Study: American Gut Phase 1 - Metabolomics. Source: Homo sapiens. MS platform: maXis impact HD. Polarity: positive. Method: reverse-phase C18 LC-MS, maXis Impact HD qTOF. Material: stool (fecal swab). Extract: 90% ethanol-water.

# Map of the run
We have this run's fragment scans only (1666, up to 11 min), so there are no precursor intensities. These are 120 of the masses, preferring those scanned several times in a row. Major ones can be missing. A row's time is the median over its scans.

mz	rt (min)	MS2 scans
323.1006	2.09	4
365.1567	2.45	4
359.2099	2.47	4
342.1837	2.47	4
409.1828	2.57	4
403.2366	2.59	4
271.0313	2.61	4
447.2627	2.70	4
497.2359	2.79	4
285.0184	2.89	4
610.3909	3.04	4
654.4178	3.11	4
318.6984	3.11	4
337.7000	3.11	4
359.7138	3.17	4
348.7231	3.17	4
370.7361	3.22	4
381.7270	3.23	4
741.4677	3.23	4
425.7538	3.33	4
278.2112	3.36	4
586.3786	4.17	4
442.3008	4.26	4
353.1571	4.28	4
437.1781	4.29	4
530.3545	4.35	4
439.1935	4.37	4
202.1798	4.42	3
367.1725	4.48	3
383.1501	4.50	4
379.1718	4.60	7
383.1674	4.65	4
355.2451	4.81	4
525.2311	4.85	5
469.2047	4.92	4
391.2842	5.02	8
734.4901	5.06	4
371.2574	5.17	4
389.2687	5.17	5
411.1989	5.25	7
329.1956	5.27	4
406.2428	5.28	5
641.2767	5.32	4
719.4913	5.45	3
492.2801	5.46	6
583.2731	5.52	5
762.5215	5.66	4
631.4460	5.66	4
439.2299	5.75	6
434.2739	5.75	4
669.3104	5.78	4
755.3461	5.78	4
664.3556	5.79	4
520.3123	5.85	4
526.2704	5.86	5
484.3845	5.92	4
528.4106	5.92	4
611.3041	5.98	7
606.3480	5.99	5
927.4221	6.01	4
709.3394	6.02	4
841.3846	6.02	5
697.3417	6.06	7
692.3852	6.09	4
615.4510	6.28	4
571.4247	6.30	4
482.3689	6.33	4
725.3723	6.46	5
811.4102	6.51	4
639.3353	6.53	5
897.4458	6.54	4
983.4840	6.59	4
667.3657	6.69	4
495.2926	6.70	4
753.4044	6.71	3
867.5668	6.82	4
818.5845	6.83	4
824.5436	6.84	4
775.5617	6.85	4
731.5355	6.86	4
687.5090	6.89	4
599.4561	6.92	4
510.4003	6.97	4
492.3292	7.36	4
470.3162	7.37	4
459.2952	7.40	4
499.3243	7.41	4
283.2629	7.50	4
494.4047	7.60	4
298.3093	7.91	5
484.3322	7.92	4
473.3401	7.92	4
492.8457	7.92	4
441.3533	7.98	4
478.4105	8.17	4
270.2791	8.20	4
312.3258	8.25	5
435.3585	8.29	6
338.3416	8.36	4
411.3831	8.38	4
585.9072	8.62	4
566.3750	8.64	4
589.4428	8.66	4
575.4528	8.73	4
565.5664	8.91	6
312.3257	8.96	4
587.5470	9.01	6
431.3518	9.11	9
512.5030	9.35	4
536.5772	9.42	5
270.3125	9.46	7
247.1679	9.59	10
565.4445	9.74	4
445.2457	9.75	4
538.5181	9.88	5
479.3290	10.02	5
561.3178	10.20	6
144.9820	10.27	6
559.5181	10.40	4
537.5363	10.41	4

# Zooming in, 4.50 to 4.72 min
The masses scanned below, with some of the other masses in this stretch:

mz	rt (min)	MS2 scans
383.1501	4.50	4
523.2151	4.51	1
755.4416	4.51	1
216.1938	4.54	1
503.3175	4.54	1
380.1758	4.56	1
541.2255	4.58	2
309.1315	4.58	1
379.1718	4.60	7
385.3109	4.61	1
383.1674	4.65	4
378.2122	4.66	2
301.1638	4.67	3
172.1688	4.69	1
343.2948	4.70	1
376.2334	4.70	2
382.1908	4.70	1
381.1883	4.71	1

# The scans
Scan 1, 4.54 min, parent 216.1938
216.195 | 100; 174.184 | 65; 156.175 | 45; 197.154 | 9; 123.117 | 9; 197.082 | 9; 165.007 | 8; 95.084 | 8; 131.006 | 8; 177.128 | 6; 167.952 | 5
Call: By mass alone: 174.184 C10H24NO+. Formula: undetermined. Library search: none.

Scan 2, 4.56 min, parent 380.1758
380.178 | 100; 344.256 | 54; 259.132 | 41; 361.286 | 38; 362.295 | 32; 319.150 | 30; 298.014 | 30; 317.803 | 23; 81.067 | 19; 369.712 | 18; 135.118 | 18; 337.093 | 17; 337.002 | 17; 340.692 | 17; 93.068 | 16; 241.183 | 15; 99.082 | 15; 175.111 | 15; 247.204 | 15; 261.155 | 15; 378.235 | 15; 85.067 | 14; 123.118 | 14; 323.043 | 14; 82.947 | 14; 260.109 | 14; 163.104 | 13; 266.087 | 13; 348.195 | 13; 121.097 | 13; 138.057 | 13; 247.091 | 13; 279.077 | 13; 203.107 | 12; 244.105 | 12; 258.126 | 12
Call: Best ion formula, uncertain: C18H28NaO7+. What was isolated is the M+1 isotope of that ion.

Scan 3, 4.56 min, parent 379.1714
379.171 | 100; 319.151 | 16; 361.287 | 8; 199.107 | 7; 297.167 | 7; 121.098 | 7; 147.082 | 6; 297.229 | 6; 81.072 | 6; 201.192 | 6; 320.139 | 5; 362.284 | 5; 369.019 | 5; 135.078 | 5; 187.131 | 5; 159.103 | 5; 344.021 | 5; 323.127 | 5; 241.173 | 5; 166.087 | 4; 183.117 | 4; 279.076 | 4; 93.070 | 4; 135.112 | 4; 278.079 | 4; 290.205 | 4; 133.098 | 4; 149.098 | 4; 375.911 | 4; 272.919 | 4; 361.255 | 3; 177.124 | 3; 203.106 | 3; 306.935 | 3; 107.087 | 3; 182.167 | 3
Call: Ion formula C18H28NaO7+; adduct and structure open. A better scan would help confirm this.

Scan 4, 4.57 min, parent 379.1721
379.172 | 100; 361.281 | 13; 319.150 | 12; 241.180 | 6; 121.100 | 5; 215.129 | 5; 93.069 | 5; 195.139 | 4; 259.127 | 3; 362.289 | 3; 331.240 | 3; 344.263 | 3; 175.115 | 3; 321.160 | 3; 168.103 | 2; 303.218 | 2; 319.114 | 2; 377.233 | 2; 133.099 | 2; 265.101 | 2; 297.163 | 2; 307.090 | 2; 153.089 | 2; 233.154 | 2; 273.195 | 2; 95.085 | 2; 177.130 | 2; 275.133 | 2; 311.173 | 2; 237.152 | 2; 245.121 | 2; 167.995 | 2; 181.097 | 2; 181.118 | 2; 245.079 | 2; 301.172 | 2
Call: Ion formula C18H28NaO7+; adduct and structure open. A better scan would help confirm this.

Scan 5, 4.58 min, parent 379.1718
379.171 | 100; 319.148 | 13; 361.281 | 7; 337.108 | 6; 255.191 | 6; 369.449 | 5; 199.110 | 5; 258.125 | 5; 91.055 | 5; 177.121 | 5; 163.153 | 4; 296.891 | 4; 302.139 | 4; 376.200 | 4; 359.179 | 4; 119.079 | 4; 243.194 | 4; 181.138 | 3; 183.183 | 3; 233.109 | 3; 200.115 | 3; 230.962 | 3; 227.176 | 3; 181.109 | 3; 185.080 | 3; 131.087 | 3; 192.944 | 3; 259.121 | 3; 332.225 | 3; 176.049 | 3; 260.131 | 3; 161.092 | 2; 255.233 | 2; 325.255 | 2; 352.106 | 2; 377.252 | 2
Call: Ion formula C18H28NaO7+; adduct and structure open. A better scan would help confirm this.

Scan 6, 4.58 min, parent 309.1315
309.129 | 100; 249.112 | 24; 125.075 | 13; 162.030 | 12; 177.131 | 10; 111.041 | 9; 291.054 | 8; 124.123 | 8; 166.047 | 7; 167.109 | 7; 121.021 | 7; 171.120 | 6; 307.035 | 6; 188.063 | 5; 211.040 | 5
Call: Best ion formula, uncertain: C14H22NaO6+. A better scan would help confirm this.

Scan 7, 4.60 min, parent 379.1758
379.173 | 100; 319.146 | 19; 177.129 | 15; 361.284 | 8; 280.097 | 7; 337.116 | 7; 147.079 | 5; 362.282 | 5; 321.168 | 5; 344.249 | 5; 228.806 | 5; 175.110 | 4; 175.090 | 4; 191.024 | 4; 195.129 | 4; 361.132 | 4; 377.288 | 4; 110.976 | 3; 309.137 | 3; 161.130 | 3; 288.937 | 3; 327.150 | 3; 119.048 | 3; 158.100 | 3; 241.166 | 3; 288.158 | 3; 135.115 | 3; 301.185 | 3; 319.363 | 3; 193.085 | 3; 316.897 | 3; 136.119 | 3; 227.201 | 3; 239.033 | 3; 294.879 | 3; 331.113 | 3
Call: Best ion formula, uncertain: C20H27O7+. A better scan would help confirm this.

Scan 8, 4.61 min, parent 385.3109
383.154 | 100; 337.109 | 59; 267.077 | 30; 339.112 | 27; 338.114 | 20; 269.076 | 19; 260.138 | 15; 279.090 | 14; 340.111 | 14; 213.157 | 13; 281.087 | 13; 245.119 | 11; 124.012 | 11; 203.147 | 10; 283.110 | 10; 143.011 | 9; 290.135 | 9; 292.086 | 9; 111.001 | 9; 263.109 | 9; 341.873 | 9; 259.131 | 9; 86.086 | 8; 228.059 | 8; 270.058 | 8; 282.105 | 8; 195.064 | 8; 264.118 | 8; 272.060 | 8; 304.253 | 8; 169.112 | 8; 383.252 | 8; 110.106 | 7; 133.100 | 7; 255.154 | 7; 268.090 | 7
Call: Best ion formula, uncertain: C26H41O2+. A better scan would help confirm this. Some main peaks are unassigned, so the spectrum may be mixed.

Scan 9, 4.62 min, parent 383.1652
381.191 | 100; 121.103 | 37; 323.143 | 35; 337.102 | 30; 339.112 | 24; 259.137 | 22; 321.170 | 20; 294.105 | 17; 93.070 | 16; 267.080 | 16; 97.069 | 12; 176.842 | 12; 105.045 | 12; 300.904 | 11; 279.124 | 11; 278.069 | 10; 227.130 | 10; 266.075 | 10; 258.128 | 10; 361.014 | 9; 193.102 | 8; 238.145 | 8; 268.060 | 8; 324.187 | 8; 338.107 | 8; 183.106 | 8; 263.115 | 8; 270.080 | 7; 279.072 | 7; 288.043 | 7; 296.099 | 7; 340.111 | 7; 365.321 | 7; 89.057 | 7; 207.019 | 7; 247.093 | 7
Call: Neutral losses: C2H4O2 to 323.143. By mass alone: 105.045 C6H5N2+, 93.070 C7H9+. Formula: undetermined. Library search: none.

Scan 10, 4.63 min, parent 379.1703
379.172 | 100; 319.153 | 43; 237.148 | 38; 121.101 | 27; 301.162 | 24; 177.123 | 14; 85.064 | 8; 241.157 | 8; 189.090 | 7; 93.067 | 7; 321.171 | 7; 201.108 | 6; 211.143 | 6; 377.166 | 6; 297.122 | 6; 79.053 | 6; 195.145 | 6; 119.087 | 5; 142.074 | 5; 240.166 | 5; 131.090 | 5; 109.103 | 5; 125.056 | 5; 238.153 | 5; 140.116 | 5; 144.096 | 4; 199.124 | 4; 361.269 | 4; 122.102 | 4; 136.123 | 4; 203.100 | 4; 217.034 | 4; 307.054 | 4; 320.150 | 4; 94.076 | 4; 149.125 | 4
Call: C18H28NaO7+; most likely C18H28O7 as [M+Na]+. No structure assigned. Class: Carboxylic acids and derivatives. A better scan would help confirm this.
Annotated peaks: 79.053 C6H7+; 85.064 C5H9O+; 121.101 C9H13+; 125.056 C5H10NaO2+; 189.090 C12H13O2+; 201.108 C8H18NaO4+ (loss of C10H10O3); 217.034 C8H9O7+ (loss of C10H19Na); 237.148 C14H21O3+ (loss of C4H7NaO4); 241.157 C15H22NaO+ (loss of C3H6O6); 321.171 C18H25O5+

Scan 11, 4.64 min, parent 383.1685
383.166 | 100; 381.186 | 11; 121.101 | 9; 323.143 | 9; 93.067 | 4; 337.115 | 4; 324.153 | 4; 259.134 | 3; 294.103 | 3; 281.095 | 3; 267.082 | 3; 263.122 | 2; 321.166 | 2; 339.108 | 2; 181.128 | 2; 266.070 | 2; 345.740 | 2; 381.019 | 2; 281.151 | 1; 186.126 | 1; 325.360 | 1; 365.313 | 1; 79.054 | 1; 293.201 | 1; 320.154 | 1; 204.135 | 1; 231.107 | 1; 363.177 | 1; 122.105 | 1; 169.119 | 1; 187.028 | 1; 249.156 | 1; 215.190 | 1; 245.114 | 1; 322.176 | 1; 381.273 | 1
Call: Best ion formula, uncertain: C17H28NaO8+. A better scan would help confirm this.

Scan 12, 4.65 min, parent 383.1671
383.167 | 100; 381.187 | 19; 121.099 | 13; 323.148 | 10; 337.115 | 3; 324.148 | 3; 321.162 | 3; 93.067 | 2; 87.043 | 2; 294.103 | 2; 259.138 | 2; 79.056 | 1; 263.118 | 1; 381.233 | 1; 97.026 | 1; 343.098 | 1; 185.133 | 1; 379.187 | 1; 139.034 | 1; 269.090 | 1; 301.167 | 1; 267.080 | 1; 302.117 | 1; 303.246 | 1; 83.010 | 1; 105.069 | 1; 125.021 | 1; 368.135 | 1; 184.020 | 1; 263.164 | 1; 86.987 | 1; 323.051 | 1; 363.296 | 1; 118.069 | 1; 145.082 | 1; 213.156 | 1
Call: Best ion formula, uncertain: C17H28NaO8+. A better scan would help confirm this.

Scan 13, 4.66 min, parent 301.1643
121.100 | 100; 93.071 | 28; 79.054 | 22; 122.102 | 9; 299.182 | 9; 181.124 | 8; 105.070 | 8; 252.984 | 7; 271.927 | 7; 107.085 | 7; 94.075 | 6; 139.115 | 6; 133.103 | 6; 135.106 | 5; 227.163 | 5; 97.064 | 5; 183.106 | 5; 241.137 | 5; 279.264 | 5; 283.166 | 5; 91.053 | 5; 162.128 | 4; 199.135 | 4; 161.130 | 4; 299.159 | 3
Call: Ion formula C15H25O6+; adduct and structure open. A better scan would help confirm this.

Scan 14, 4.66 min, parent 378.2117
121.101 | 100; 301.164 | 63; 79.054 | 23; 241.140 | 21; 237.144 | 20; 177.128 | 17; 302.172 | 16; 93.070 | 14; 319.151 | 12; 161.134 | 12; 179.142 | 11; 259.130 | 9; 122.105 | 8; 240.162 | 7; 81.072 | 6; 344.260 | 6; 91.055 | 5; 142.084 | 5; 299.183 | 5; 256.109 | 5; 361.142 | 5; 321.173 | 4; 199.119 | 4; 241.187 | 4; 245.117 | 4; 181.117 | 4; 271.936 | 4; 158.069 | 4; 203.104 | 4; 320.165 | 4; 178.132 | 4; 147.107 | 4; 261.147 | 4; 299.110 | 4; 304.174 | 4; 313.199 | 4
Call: Ion formula C17H32NO8+; adduct and structure open. A better scan would help confirm this.
Annotated peaks: 79.054 C6H7+; 91.055 C7H7+; 93.070 C7H9+; 121.101 C9H13+; 245.117 C15H17O3+; 299.183 C16H27O5+ (loss of CH5NO3); 301.164 C15H25O6+ (loss of C2H7NO2)

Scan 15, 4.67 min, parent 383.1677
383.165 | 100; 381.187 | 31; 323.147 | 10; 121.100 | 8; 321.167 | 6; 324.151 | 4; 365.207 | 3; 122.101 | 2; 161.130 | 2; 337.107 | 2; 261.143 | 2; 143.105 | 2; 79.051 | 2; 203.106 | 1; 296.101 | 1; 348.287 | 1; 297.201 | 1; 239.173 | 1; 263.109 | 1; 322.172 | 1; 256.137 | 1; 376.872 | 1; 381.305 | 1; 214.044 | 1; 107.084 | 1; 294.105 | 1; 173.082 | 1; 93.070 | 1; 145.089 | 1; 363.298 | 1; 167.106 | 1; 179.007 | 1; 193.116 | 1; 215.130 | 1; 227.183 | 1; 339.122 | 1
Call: Best ion formula, uncertain: C17H28NaO8+. A better scan would help confirm this.

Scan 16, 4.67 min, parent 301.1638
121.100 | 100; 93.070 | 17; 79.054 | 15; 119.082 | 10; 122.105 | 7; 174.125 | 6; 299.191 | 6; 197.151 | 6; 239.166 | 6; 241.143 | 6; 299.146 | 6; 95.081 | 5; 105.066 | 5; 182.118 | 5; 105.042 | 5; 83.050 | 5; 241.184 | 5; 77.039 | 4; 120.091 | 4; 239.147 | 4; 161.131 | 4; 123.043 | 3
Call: Ion formula C15H25O6+; adduct and structure open. A better scan would help confirm this. Some main peaks are unassigned, so the spectrum may be mixed.

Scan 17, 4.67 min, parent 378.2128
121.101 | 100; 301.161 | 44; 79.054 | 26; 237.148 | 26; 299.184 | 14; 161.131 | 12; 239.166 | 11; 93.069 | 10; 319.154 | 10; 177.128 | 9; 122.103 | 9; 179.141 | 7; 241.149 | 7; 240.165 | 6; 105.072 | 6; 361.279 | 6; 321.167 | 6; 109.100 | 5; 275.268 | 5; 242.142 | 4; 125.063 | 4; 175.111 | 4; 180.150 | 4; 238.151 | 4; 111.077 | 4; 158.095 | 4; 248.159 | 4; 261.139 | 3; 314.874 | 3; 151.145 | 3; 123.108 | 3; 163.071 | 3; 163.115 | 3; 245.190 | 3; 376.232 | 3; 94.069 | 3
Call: Ion formula C17H32NO8+; adduct and structure open. A better scan would help confirm this.
Annotated peaks: 79.054 C6H7+; 93.069 C7H9+; 121.101 C9H13+; 175.111 C12H15O+; 177.128 C12H17O+; 237.148 C14H21O3+; 299.184 C16H27O5+ (loss of CH5NO3)

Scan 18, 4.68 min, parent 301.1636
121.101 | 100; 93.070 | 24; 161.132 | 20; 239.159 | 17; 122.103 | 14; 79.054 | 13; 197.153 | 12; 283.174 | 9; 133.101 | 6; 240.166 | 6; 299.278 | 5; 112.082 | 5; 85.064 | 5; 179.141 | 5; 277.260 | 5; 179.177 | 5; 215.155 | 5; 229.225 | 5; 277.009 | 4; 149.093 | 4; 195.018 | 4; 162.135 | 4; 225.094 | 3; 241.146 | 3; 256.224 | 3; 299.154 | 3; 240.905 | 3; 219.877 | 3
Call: Ion formula C15H25O6+; adduct and structure open. A better scan would help confirm this.
Annotated peaks: 79.054 C6H7+; 85.064 C5H9O+; 93.070 C7H9+; 121.101 C9H13+ (loss of C6H12O6); 133.101 C10H13+ (loss of C5H12O6); 161.132 C12H17+ (loss of C3H8O6); 197.153 C12H21O2+ (loss of C3H4O4)

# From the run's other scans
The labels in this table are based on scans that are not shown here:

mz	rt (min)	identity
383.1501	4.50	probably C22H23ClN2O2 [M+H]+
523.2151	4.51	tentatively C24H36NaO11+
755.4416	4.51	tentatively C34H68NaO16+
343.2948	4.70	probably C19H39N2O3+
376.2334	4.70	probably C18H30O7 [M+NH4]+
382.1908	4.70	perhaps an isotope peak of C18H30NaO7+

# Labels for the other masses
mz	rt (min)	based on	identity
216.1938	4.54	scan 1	not assigned
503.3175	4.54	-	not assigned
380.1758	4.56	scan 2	perhaps an isotope peak of C18H28NaO7+
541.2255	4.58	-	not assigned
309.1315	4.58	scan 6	tentatively C14H22NaO6+
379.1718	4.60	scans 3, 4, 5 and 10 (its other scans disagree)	probably C18H28O7 [M+Na]+
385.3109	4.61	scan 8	tentatively C26H41O2+ (the spectrum may be mixed)
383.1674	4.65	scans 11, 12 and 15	tentatively C17H28NaO8+
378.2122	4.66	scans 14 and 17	probably C17H32NO8+
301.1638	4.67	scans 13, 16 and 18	probably C15H25O6+
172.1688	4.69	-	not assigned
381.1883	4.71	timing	probably [M+Na]+ of the molecule that gives 376.2334 (C18H30O7)

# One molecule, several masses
- At 4.70 min, 2 masses probably come from one molecule, C18H30O7: 376.2334 [M+NH4]+ and 381.1883 [M+Na]+.